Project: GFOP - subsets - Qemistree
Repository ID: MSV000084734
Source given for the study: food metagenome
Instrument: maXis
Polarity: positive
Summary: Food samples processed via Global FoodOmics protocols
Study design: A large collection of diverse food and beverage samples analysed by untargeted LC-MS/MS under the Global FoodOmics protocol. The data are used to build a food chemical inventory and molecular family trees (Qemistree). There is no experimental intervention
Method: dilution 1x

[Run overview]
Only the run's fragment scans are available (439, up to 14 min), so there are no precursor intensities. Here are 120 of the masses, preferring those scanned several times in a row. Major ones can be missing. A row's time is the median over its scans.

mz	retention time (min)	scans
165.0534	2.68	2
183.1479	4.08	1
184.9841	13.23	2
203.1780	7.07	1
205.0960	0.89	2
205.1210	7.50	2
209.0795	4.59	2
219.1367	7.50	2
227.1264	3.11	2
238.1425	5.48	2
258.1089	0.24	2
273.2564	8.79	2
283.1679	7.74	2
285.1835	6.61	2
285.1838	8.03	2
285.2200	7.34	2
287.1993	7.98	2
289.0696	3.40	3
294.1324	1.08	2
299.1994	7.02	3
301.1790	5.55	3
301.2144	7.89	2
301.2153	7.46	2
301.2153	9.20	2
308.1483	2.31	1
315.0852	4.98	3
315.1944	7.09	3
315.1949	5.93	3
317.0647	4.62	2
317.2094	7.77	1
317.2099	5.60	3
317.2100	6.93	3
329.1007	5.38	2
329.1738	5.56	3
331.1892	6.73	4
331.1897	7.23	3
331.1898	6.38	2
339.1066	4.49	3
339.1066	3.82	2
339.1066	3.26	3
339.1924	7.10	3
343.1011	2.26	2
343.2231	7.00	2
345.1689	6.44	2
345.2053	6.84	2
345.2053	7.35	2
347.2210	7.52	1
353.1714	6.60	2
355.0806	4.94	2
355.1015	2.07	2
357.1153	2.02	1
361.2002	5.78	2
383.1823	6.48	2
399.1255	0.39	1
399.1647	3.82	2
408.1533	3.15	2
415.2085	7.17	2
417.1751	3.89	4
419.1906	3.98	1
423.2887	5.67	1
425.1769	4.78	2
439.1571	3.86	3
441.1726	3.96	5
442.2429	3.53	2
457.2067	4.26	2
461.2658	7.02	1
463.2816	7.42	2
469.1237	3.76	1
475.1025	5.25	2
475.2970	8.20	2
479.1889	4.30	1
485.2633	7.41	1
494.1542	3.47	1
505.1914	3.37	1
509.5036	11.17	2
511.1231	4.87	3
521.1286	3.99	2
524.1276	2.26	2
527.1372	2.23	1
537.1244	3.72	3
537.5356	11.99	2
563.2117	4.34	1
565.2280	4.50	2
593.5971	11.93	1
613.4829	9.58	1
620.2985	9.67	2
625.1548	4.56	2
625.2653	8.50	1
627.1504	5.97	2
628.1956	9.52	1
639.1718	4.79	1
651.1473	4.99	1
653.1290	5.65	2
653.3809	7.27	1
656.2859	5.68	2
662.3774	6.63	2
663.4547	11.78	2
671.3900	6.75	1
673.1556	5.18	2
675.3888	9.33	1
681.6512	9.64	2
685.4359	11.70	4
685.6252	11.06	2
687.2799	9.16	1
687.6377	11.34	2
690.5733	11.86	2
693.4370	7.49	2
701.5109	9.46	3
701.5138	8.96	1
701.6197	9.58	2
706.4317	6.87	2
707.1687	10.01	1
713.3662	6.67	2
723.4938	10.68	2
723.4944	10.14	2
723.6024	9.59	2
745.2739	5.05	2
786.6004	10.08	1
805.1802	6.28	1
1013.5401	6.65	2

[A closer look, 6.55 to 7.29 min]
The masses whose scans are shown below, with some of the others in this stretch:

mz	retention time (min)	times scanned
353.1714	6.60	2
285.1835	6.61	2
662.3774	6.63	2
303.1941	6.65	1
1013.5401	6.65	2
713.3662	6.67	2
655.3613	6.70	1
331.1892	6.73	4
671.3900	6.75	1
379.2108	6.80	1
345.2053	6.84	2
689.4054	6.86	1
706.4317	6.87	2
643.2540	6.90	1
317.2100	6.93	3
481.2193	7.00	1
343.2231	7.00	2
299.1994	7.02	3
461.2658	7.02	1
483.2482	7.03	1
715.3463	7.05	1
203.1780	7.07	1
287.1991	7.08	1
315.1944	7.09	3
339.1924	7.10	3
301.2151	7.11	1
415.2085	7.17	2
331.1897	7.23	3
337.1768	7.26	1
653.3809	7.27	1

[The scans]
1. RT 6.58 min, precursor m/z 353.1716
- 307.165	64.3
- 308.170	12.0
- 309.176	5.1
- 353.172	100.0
C20H26NaO4+; most likely C20H26O4 as [M+Na]+. No structure assigned. Confidence 0.79.
Assigned peaks: m/z 307.165 C19H24NaO2+ loss of CH2O2 | m/z 353.172 precursor

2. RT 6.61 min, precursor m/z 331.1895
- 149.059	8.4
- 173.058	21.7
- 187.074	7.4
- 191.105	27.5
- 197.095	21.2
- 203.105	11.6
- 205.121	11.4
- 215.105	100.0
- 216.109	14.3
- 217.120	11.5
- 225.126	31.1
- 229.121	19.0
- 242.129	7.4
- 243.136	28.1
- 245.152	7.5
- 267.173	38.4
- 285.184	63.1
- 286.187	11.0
Putatively carnosol (C20H26O4, [M+H]+): CC(C)c1cc2c(c(O)c1O)C13CCCC(C)(C)C1CC2OC3=O. Belongs to Prenol lipids.
Assigned peaks: m/z 149.059 C9H9O2+ | m/z 173.058 C11H9O2+ | m/z 187.074 C12H11O2+ | m/z 191.105 C12H15O2+ | m/z 197.095 C14H13O+ | m/z 203.105 C13H15O2+ | m/z 205.121 C13H17O2+ | m/z 215.105 C14H15O2+ | m/z 217.120 C14H17O2+ | m/z 225.126 C16H17O+ | m/z 229.121 C15H17O2+ | m/z 243.136 C16H19O2+ loss of C4H8O2 | m/z 245.152 C16H21O2+ loss of C4H6O2 | m/z 267.173 C19H23O+ loss of CH2O2 + H2O | m/z 285.184 C19H25O2+ loss of CH2O2

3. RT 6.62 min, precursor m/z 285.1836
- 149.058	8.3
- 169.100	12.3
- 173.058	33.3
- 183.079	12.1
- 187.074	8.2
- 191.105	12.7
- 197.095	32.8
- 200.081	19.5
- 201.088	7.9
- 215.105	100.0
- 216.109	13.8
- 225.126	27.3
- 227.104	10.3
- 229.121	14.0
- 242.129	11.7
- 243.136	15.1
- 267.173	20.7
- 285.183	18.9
The ion is C19H25O2+. Confidence 1.00.
Assigned peaks: m/z 149.058 C9H9O2+ | m/z 169.100 C13H13+ | m/z 173.058 C11H9O2+ | m/z 183.079 C13H11O+ | m/z 187.074 C12H11O2+ loss of C7H14 | m/z 191.105 C12H15O2+ loss of C7H10 | m/z 197.095 C14H13O+ loss of C5H12O | m/z 201.088 C13H13O2+ loss of C6H12 | m/z 215.105 C14H15O2+ loss of C5H10 | m/z 225.126 C16H17O+ loss of C3H8O | m/z 227.104 C15H15O2+ loss of C4H10 | m/z 229.121 C15H17O2+ loss of C4H8 | m/z 243.136 C16H19O2+ loss of C3H6 | m/z 267.173 C19H23O+ loss of H2O | m/z 285.183 precursor

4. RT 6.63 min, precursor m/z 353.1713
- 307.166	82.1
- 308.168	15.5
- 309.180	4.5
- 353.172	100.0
C20H26NaO4+; most likely C20H26O4 as [M+Na]+. No structure assigned. Confidence 0.79.
Assigned peaks: m/z 307.166 C19H24NaO2+ loss of CH2O2 | m/z 309.180 C19H26NaO2+ loss of CO2 | m/z 353.172 precursor

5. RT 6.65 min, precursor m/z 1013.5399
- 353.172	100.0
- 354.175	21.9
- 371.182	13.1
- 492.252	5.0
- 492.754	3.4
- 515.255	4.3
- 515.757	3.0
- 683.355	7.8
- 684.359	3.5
A weak lead: LPG 18:3, C24H43O9P, [2M+H]+. This ion alone may not settle the call. Confidence 0.52.

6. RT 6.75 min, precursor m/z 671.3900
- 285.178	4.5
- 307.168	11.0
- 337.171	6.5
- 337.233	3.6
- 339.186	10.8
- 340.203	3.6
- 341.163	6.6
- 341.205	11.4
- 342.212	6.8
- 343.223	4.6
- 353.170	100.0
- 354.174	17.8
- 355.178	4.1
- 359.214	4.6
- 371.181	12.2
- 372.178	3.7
Tentative formulas, best first: C35H60O10P+ 0.08. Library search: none.

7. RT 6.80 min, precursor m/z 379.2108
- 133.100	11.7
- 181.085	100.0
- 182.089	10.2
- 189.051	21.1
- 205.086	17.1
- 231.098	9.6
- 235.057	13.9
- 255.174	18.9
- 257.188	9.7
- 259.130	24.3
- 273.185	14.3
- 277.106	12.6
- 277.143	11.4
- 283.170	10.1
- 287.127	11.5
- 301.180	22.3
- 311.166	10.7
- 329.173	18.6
Ion formula probably C21H31O6+. Confidence 0.54.
Assigned peaks: m/z 133.100 C10H13+ | m/z 181.085 C10H13O3+ | m/z 231.098 C14H15O3+ | m/z 235.057 C12H11O5+ | m/z 255.174 C18H23O+ | m/z 257.188 C18H25O+ | m/z 259.130 C16H19O3+ | m/z 273.185 C18H25O2+ | m/z 277.106 C15H17O5+ | m/z 277.143 C16H21O4+ | m/z 301.180 C19H25O3+ loss of C2H6O3 | m/z 329.173 C20H25O4+

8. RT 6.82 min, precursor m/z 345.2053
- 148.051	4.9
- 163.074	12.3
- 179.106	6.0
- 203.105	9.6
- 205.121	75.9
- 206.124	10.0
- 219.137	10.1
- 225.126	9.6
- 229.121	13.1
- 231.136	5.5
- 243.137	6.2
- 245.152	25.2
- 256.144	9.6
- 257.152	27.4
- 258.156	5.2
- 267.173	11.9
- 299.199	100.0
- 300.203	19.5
The ion is C21H29O4+. Confidence 1.00. Likely class: Prenol lipids.
Assigned peaks: m/z 163.074 C10H11O2+ | m/z 179.106 C11H15O2+ | m/z 203.105 C13H15O2+ | m/z 205.121 C13H17O2+ | m/z 219.137 C14H19O2+ | m/z 225.126 C16H17O+ | m/z 229.121 C15H17O2+ | m/z 231.136 C15H19O2+ | m/z 243.137 C16H19O2+ | m/z 245.152 C16H21O2+ | m/z 257.152 C17H21O2+ loss of C4H8O2 | m/z 267.173 C19H23O+ loss of C2H6O3 | m/z 299.199 C20H27O2+ loss of CH2O2

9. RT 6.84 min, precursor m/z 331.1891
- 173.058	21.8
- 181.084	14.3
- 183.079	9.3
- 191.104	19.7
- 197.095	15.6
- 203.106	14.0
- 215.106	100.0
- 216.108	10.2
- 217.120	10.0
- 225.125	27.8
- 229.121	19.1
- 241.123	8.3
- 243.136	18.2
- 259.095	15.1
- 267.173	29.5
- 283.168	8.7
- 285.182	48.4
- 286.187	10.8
[M+H]+ of C20H26O4. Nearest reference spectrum carnosol, CC(C)c1cc2c(c(O)c1O)C13CCCC(C)(C)C1CC2OC3=O; the fit is partial, so an isomer is as likely. Compound class: Lipids and lipid-like molecules > Prenol lipids.
Assigned peaks: m/z 173.058 C11H9O2+ | m/z 183.079 C13H11O+ | m/z 191.104 C12H15O2+ | m/z 197.095 C14H13O+ | m/z 203.106 C13H15O2+ | m/z 215.106 C14H15O2+ | m/z 217.120 C14H17O2+ | m/z 225.125 C16H17O+ | m/z 229.121 C15H17O2+ | m/z 243.136 C16H19O2+ loss of C4H8O2 | m/z 267.173 C19H23O+ loss of CH2O2 + H2O | m/z 285.182 C19H25O2+ loss of CH2O2

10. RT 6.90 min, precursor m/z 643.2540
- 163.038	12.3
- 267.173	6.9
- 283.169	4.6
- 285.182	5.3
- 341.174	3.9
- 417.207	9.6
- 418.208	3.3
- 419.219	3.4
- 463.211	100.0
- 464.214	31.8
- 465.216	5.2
Tentative formulas, best first: C30H43O15+ 0.28; C37H39O10+ 0.08. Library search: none.

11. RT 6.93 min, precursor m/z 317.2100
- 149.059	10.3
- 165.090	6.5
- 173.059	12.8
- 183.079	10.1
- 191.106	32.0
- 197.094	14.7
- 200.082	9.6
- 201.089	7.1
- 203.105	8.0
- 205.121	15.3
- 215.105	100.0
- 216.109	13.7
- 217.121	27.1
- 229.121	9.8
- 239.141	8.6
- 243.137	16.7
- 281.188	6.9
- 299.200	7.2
The ion is C20H29O3+. Confidence 1.00. Likely class: Prenol lipids.
Assigned peaks: m/z 149.059 C9H9O2+ | m/z 165.090 C10H13O2+ | m/z 173.059 C11H9O2+ | m/z 191.106 C12H15O2+ | m/z 201.089 C13H13O2+ | m/z 203.105 C13H15O2+ | m/z 205.121 C13H17O2+ | m/z 215.105 C14H15O2+ | m/z 217.121 C14H17O2+ | m/z 229.121 C15H17O2+ loss of C5H12O | m/z 239.141 C17H19O+ | m/z 243.137 C16H19O2+ loss of C4H10O | m/z 281.188 C20H25O+ loss of 2 H2O | m/z 299.200 C20H27O2+ loss of H2O

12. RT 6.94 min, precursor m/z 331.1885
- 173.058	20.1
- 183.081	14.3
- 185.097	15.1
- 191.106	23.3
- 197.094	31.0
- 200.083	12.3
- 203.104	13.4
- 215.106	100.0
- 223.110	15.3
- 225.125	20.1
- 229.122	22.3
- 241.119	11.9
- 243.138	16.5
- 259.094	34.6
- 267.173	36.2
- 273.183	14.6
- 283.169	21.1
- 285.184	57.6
Formula C20H26O4, ion [M+H]+. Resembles carnosol (CC(C)c1cc2c(c(O)c1O)C13CCCC(C)(C)C1CC2OC3=O) but not peak for peak; possibly an isomer. Class: Prenol lipids.
Assigned peaks: m/z 173.058 C11H9O2+ | m/z 191.106 C12H15O2+ | m/z 197.094 C14H13O+ | m/z 203.104 C13H15O2+ | m/z 215.106 C14H15O2+ | m/z 225.125 C16H17O+ | m/z 229.122 C15H17O2+ | m/z 243.138 C16H19O2+ loss of C4H8O2 | m/z 267.173 C19H23O+ loss of CH2O2 + H2O | m/z 285.184 C19H25O2+ loss of CH2O2

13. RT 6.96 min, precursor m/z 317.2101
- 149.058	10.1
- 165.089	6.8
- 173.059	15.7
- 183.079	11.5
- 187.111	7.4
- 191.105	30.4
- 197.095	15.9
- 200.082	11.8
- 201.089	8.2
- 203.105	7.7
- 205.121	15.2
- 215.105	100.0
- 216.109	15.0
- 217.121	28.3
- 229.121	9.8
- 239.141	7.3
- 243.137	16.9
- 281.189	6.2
The ion is C20H29O3+. Confidence 1.00. Likely class: Prenol lipids.
Assigned peaks: m/z 149.058 C9H9O2+ | m/z 165.089 C10H13O2+ | m/z 173.059 C11H9O2+ | m/z 187.111 C13H15O+ | m/z 191.105 C12H15O2+ | m/z 201.089 C13H13O2+ | m/z 203.105 C13H15O2+ | m/z 205.121 C13H17O2+ | m/z 215.105 C14H15O2+ | m/z 217.121 C14H17O2+ | m/z 229.121 C15H17O2+ loss of C5H12O | m/z 239.141 C17H19O+ | m/z 243.137 C16H19O2+ loss of C4H10O | m/z 281.189 C20H25O+ loss of 2 H2O

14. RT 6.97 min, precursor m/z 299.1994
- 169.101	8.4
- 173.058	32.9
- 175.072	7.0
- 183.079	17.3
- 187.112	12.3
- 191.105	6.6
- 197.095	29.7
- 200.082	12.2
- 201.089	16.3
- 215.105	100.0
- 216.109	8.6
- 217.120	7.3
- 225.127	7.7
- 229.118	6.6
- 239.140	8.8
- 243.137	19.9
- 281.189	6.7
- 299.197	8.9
The ion is C20H27O2+. Confidence 0.99.
Assigned peaks: m/z 169.101 C13H13+ | m/z 173.058 C11H9O2+ | m/z 183.079 C13H11O+ | m/z 187.112 C13H15O+ | m/z 191.105 C12H15O2+ | m/z 197.095 C14H13O+ | m/z 201.089 C13H13O2+ loss of C7H14 | m/z 215.105 C14H15O2+ loss of C6H12 | m/z 217.120 C14H17O2+ loss of C6H10 | m/z 225.127 C16H17O+ loss of C4H10O | m/z 239.140 C17H19O+ loss of C3H8O | m/z 243.137 C16H19O2+ loss of C4H8 | m/z 281.189 C20H25O+ loss of H2O | m/z 299.197 precursor

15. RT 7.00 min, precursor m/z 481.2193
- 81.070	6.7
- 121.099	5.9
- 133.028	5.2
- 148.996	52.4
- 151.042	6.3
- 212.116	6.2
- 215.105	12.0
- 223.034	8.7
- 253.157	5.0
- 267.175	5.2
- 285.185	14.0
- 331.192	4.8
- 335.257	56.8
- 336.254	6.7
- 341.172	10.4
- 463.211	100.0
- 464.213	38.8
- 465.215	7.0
Tentative formulas, best first: C24H34KN4O4+ 0.88. The first would be C24H34N4O4 as [M+K]+. If C24H34KN4O4+: assigned product ions: 463.211 C24H32KN4O3+, 331.192 C21H23N4+, 285.185 C19H25O2+, 267.175 C19H23O+, 253.157 C18H21O+, 215.105 C14H15O2+, 133.028 C8H5O2+, 121.099 C9H13+, 81.070 C6H9+. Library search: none.

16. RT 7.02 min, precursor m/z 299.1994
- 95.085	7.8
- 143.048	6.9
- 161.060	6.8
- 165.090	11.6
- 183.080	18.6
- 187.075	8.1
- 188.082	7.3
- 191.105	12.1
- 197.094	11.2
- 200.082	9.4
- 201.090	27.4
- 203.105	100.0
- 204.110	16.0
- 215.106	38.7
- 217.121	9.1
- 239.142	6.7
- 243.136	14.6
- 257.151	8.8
The ion is C20H27O2+. Confidence 0.99.
Assigned peaks: m/z 95.085 C7H11+ | m/z 143.048 C10H7O+ | m/z 165.090 C10H13O2+ | m/z 183.080 C13H11O+ | m/z 187.075 C12H11O2+ | m/z 191.105 C12H15O2+ | m/z 197.094 C14H13O+ | m/z 201.090 C13H13O2+ loss of C7H14 | m/z 203.105 C13H15O2+ loss of C7H12 | m/z 215.106 C14H15O2+ loss of C6H12 | m/z 217.121 C14H17O2+ loss of C6H10 | m/z 239.142 C17H19O+ loss of C3H8O | m/z 243.136 C16H19O2+ loss of C4H8 | m/z 257.151 C17H21O2+ loss of C3H6

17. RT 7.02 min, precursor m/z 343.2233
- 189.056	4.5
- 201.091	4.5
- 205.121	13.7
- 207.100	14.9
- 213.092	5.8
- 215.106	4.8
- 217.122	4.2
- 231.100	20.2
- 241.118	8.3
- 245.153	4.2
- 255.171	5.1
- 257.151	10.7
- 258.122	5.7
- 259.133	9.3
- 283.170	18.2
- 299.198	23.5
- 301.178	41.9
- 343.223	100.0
Mass differences fit C3H6 to 301.178. Tentative formulas, best first: C22H31O3+ 0.36. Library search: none.

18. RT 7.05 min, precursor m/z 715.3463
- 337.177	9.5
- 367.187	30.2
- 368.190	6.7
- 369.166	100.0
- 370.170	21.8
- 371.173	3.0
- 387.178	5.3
Formula: undetermined. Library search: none.

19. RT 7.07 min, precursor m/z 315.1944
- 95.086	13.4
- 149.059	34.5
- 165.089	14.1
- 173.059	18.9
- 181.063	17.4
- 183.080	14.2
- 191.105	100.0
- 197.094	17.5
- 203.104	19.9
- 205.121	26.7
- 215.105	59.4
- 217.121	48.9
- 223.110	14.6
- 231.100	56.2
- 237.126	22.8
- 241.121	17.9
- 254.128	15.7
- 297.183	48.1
The ion is C20H27O3+. Confidence 1.00.
Assigned peaks: m/z 95.086 C7H11+ | m/z 149.059 C9H9O2+ | m/z 165.089 C10H13O2+ | m/z 173.059 C11H9O2+ | m/z 183.080 C13H11O+ | m/z 191.105 C12H15O2+ | m/z 197.094 C14H13O+ | m/z 203.104 C13H15O2+ | m/z 205.121 C13H17O2+ | m/z 215.105 C14H15O2+ | m/z 217.121 C14H17O2+ loss of C6H10O | m/z 231.100 C14H15O3+ loss of C6H12 | m/z 237.126 C17H17O+ | m/z 241.121 C16H17O2+ loss of C4H10O | m/z 297.183 C20H25O2+ loss of H2O

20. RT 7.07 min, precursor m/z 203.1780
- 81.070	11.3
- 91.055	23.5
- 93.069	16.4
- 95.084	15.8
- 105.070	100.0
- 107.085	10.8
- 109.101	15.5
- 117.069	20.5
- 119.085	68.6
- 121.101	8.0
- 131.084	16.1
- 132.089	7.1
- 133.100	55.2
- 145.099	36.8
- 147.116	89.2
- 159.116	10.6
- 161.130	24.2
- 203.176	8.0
The ion is C15H23+. Confidence 1.00.
Assigned peaks: m/z 81.070 C6H9+ | m/z 93.069 C7H9+ | m/z 95.084 C7H11+ | m/z 105.070 C8H9+ loss of C7H14 | m/z 107.085 C8H11+ loss of C7H12 | m/z 109.101 C8H13+ loss of C7H10 | m/z 117.069 C9H9+ loss of C6H14 | m/z 119.085 C9H11+ loss of C6H12 | m/z 121.101 C9H13+ loss of C6H10 | m/z 131.084 C10H11+ loss of C5H12 | m/z 133.100 C10H13+ loss of C5H10 | m/z 145.099 C11H13+ loss of C4H10 | m/z 147.116 C11H15+ loss of C4H8 | m/z 159.116 C12H15+ loss of C3H8 | m/z 161.130 C12H17+ loss of C3H6 | m/z 203.176 precursor

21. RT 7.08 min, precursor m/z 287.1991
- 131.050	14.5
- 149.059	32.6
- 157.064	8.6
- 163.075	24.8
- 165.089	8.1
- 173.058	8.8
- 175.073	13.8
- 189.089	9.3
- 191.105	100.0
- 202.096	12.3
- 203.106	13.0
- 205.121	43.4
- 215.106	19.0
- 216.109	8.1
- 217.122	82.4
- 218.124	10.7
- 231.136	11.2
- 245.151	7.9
The ion is C19H27O2+. Confidence 0.99. Likely class: Prenol lipids.
Assigned peaks: m/z 149.059 C9H9O2+ | m/z 157.064 C11H9O+ | m/z 163.075 C10H11O2+ | m/z 165.089 C10H13O2+ | m/z 173.058 C11H9O2+ | m/z 175.073 C11H11O2+ | m/z 189.089 C12H13O2+ loss of C7H14 | m/z 191.105 C12H15O2+ loss of C7H12 | m/z 203.106 C13H15O2+ loss of C6H12 | m/z 205.121 C13H17O2+ loss of C6H10 | m/z 215.106 C14H15O2+ loss of C5H12 | m/z 217.122 C14H17O2+ loss of C5H10 | m/z 231.136 C15H19O2+ loss of C4H8 | m/z 245.151 C16H21O2+ loss of C3H6

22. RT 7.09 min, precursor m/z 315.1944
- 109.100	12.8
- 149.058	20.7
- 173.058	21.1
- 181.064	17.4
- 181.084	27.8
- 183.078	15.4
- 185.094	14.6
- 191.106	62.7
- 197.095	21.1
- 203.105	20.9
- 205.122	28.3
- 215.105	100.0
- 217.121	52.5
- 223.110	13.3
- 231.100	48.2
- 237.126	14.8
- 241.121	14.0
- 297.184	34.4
The ion is C20H27O3+. Confidence 1.00.
Assigned peaks: m/z 109.100 C8H13+ | m/z 149.058 C9H9O2+ | m/z 173.058 C11H9O2+ | m/z 181.084 C10H13O3+ | m/z 183.078 C13H11O+ | m/z 185.094 C13H13O+ | m/z 191.106 C12H15O2+ | m/z 197.095 C14H13O+ | m/z 203.105 C13H15O2+ | m/z 205.122 C13H17O2+ | m/z 215.105 C14H15O2+ | m/z 217.121 C14H17O2+ loss of C6H10O | m/z 231.100 C14H15O3+ loss of C6H12 | m/z 237.126 C17H17O+ | m/z 241.121 C16H17O2+ loss of C4H10O | m/z 297.184 C20H25O2+ loss of H2O

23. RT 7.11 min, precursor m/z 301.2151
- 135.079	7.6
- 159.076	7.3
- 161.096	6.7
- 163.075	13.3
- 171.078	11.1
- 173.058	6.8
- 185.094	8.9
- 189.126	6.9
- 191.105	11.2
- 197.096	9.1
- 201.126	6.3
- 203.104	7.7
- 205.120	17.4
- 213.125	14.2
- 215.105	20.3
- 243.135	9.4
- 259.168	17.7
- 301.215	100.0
Ion formula probably C20H29O2+. Confidence 0.76.
Assigned peaks: m/z 135.079 C9H11O+ | m/z 161.096 C11H13O+ | m/z 163.075 C10H11O2+ | m/z 171.078 C12H11O+ | m/z 173.058 C11H9O2+ | m/z 185.094 C13H13O+ | m/z 189.126 C13H17O+ | m/z 191.105 C12H15O2+ | m/z 201.126 C14H17O+ | m/z 203.104 C13H15O2+ loss of C7H14 | m/z 205.120 C13H17O2+ loss of C7H12 | m/z 213.125 C15H17O+ loss of C5H12O | m/z 215.105 C14H15O2+ loss of C6H14 | m/z 243.135 C16H19O2+ loss of C4H10 | m/z 259.168 C17H23O2+ loss of C3H6 | m/z 301.215 precursor

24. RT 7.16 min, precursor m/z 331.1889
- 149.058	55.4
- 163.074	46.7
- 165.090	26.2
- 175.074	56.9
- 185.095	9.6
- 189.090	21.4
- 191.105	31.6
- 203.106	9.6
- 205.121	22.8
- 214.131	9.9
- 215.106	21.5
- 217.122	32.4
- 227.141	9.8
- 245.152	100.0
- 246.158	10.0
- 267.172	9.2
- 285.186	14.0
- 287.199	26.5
[M+H]+ of C20H26O4; a weak lead is Carnosol, CC(C)c1cc2c(c(O)c1O)C13CCCC(C)(C)C1CC2OC3=O or something close to it. Confidence 0.60.
Chance of each structure for C20H26O4 [M+H]+: Carnosol, CC(C)c1cc2c(c(O)c1O)C13CCCC(C)(C)C1CC2OC3=O 0.33 | CC(C)c1cc2c(c(O)c1O)C1(C(=O)O)CCCC3(C)CC31CC2 0.10 | CC(C)c1cc(O)c2c(c1O)C1CC3C(C)(C)CCCC23C(=O)O1 0.09 | CC(C)c1cc2c(c(O)c1O)C13CCCC(C)(COC1=O)C3CC2 0.04 | something else 0.44
Assigned peaks: m/z 149.058 C9H9O2+ | m/z 163.074 C10H11O2+ | m/z 165.090 C10H13O2+ | m/z 175.074 C11H11O2+ | m/z 185.095 C13H13O+ | m/z 189.090 C12H13O2+ | m/z 191.105 C12H15O2+ | m/z 203.106 C13H15O2+ | m/z 205.121 C13H17O2+ | m/z 215.106 C14H15O2+ | m/z 217.122 C14H17O2+ | m/z 227.141 C16H19O+ | m/z 245.152 C16H21O2+ loss of C4H6O2 | m/z 267.172 C19H23O+ loss of CH2O2 + H2O | m/z 287.199 C19H27O2+ loss of CO2

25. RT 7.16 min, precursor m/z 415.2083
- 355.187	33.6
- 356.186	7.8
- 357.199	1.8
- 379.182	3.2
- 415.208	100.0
Ion formula probably C22H32NaO6+. Confidence 0.73.
Assigned peaks: m/z 355.187 C20H28NaO4+ loss of C2H4O2 | m/z 357.199 C20H30NaO4+ loss of C2H2O2 | m/z 415.208 precursor

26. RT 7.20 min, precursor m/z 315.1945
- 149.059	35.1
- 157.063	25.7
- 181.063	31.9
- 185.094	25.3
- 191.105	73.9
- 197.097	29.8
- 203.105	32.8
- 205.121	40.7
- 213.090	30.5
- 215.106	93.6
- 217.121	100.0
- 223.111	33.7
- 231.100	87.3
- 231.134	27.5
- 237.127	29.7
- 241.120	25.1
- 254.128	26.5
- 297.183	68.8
The ion is C20H27O3+. Confidence 1.00.
Assigned peaks: m/z 149.059 C9H9O2+ | m/z 157.063 C11H9O+ | m/z 185.094 C13H13O+ | m/z 191.105 C12H15O2+ | m/z 203.105 C13H15O2+ | m/z 205.121 C13H17O2+ | m/z 213.090 C14H13O2+ | m/z 215.106 C14H15O2+ | m/z 217.121 C14H17O2+ loss of C6H10O | m/z 231.100 C14H15O3+ loss of C6H12 | m/z 237.127 C17H17O+ | m/z 241.120 C16H17O2+ loss of C4H10O | m/z 297.183 C20H25O2+ loss of H2O

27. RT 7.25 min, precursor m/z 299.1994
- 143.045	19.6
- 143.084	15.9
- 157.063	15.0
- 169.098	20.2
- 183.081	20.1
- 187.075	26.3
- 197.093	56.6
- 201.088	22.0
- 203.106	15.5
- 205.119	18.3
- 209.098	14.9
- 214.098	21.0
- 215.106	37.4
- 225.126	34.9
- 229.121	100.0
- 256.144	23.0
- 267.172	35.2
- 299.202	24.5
The ion is C20H27O2+. Confidence 0.99.
Chance of each structure for C20H26O2 [M+H]+: COc1c(C(C)C)cc2c(c1O)C1=C(CC2)C(C)(C)CC=C1 (in silico) 0.06 | CC(C)c1c(O)ccc2c1C(=O)C=C1C(C)(C)CCCC12C 0.04 | something else 0.90
Assigned peaks: m/z 143.084 C11H11+ | m/z 157.063 C11H9O+ | m/z 169.098 C13H13+ | m/z 187.075 C12H11O2+ | m/z 197.093 C14H13O+ | m/z 201.088 C13H13O2+ loss of C7H14 | m/z 203.106 C13H15O2+ loss of C7H12 | m/z 215.106 C14H15O2+ loss of C6H12 | m/z 225.126 C16H17O+ loss of C4H10O | m/z 229.121 C15H17O2+ loss of C5H10 | m/z 267.172 C19H23O+ loss of CH4O | m/z 299.202 precursor

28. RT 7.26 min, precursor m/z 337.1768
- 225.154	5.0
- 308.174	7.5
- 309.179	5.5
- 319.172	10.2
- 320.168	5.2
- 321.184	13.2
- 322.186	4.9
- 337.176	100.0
The ion is C20H26NaO3+. This ion alone may not settle the call.

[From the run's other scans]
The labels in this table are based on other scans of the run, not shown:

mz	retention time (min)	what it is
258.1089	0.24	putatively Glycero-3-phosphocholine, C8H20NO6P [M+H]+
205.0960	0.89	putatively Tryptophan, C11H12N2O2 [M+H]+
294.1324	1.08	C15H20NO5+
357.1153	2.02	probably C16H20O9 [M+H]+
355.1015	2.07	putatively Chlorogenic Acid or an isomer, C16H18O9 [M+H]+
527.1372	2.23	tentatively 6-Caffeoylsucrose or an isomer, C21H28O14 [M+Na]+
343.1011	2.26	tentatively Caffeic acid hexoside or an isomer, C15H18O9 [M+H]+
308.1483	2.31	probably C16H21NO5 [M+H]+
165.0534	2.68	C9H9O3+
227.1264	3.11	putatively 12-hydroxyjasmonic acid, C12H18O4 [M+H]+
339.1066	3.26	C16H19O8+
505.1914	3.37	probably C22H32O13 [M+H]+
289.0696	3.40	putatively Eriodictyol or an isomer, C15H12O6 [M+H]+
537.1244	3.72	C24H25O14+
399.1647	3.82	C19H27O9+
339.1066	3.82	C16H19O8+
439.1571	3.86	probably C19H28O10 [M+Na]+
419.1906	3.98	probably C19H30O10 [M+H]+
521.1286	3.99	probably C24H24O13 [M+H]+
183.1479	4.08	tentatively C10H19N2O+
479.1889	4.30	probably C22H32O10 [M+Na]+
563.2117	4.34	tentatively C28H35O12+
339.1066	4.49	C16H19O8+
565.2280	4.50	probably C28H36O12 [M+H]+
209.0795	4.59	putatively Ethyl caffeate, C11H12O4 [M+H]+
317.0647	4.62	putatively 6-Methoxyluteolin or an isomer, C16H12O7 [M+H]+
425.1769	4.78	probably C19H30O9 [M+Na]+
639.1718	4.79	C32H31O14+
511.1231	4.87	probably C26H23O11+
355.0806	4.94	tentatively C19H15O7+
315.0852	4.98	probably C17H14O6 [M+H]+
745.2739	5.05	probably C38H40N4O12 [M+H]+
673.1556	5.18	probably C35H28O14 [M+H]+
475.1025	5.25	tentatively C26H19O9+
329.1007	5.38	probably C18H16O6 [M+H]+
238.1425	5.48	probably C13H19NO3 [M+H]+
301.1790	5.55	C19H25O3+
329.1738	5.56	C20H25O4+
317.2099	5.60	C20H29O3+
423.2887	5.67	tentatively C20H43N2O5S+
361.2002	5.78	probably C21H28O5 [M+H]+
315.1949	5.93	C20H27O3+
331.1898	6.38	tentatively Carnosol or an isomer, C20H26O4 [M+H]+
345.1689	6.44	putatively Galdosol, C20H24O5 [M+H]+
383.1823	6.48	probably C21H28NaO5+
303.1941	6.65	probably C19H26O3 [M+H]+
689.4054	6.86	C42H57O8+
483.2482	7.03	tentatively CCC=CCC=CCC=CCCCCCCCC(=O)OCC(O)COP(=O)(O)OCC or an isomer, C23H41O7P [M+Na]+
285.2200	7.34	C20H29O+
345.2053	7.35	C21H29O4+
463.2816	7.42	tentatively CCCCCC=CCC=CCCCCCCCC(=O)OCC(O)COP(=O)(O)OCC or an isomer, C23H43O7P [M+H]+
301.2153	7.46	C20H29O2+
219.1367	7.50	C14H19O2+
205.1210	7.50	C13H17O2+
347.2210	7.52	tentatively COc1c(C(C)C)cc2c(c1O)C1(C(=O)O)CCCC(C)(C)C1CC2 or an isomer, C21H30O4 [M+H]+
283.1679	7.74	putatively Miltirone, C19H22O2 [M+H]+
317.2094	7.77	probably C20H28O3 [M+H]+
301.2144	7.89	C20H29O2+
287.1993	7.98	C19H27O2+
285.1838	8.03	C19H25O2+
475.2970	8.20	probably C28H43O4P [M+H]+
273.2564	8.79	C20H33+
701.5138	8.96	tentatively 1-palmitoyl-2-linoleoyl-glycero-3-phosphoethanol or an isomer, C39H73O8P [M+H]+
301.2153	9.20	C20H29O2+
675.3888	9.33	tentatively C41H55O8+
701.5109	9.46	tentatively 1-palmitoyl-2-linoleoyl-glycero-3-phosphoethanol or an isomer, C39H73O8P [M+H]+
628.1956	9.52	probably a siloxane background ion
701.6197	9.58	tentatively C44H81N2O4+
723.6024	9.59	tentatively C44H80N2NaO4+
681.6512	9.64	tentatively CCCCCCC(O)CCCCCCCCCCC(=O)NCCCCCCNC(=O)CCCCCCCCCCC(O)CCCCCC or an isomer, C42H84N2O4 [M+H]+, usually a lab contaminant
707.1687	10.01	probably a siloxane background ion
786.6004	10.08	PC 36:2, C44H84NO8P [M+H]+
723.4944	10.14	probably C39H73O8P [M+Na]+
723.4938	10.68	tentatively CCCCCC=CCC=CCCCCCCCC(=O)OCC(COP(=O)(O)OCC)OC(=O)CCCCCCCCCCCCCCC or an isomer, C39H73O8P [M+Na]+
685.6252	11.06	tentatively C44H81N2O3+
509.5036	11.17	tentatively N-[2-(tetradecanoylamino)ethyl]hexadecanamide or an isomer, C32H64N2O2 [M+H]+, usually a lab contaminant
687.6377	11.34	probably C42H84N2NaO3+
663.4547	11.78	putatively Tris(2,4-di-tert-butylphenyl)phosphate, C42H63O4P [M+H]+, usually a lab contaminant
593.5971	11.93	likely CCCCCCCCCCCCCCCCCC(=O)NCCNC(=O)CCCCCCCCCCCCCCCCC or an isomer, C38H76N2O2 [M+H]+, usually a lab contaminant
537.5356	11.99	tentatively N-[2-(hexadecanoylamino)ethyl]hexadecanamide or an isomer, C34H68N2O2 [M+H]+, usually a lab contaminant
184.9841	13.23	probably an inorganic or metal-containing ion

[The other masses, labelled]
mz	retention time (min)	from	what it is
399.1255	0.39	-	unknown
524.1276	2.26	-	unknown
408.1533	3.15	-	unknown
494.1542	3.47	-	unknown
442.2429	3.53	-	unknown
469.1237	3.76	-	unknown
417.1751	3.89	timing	probably [M+H]+ of the molecule that gives 439.1571 (C19H28O10)
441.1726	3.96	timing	probably [M+Na]+ of the molecule that gives 419.1906 (C19H30O10)
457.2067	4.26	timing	probably [M+H]+ of the molecule that gives 479.1889 (C22H32O10)
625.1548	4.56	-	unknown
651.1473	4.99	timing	probably [2M+Na]+ of the molecule that gives 315.0852 (C17H14O6)
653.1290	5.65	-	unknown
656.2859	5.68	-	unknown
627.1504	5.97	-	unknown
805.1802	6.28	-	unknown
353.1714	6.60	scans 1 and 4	probably C20H26O4 [M+Na]+
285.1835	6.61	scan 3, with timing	probably [M+H-H2O]+ of the molecule that gives 303.1941 (C19H26O3)
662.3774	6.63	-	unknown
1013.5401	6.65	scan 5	tentatively LPG 18:3, C24H43O9P [2M+H]+
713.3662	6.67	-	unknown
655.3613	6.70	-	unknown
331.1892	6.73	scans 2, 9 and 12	putatively carnosol, C20H26O4 [M+H]+
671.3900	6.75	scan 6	unknown
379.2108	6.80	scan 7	tentatively C21H31O6+
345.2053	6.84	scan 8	C21H29O4+
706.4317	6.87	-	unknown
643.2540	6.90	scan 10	unknown
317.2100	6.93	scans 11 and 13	C20H29O3+
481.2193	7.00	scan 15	unknown
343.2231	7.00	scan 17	unknown
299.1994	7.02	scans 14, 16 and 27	C20H27O2+
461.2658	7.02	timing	probably [M+H]+ of the molecule that gives 483.2482 (tentatively CCC=CCC=CCC=CCCCCCCCC(=O)OCC(O)COP(=O)(O)OCC or an isomer)
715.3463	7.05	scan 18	unknown
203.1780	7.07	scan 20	C15H23+
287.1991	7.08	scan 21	C19H27O2+
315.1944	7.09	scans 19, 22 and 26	C20H27O3+
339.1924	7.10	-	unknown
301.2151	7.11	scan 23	tentatively C20H29O2+
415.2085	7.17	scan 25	tentatively C22H32NaO6+
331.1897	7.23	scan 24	tentatively Carnosol or an isomer, C20H26O4 [M+H]+
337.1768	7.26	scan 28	probably C20H26NaO3+
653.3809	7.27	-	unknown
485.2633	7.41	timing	probably [M+Na]+ of the molecule that gives 463.2816 (tentatively CCCCCC=CCC=CCCCCCCCC(=O)OCC(O)COP(=O)(O)OCC or an isomer)
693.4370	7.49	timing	probably [2M+H]+ of the molecule that gives 347.2210 (C21H30O4)
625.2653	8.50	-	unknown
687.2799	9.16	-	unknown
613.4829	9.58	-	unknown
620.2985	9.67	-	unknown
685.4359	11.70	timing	probably [M+Na]+ of the molecule that gives 663.4547 (putatively Tris(2,4-di-tert-butylphenyl)phosphate), usually a lab contaminant
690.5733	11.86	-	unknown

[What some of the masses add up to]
- At 3.86 min, 2 masses probably come from one molecule, C19H28O10: 439.1571 [M+Na]+ and 417.1751 [M+H]+.
- At 3.98 min, 2 masses probably come from one molecule, C19H30O10: 419.1906 [M+H]+ and 441.1726 [M+Na]+.
- At 4.30 min, 2 masses probably come from one molecule, C22H32O10: 479.1889 [M+Na]+ and 457.2067 [M+H]+.
- At 4.98 min, 2 masses probably come from one molecule, C17H14O6: 315.0852 [M+H]+ and 651.1473 [2M+Na]+.
- At 6.65 min, 2 masses probably come from one molecule, C19H26O3: 303.1941 [M+H]+ and 285.1835 [M+H-H2O]+.
- At 7.03 min, 2 masses probably come from one molecule, tentatively CCC=CCC=CCC=CCCCCCCCC(=O)OCC(O)COP(=O)(O)OCC or an isomer (C23H41O7P): 483.2482 [M+Na]+ and 461.2658 [M+H]+.
- At 7.42 min, 2 masses probably come from one molecule, tentatively CCCCCC=CCC=CCCCCCCCC(=O)OCC(O)COP(=O)(O)OCC or an isomer (C23H43O7P): 463.2816 [M+H]+ and 485.2633 [M+Na]+.
- At 7.52 min, 2 masses probably come from one molecule, tentatively COc1c(C(C)C)cc2c(c1O)C1(C(=O)O)CCCC(C)(C)C1CC2 or an isomer (C21H30O4): 347.2210 [M+H]+ and 693.4370 [2M+H]+.
- At 11.78 min, 2 masses probably come from one molecule, putatively Tris(2,4-di-tert-butylphenyl)phosphate (C42H63O4P), usually a lab contaminant: 663.4547 [M+H]+ and 685.4359 [M+Na]+.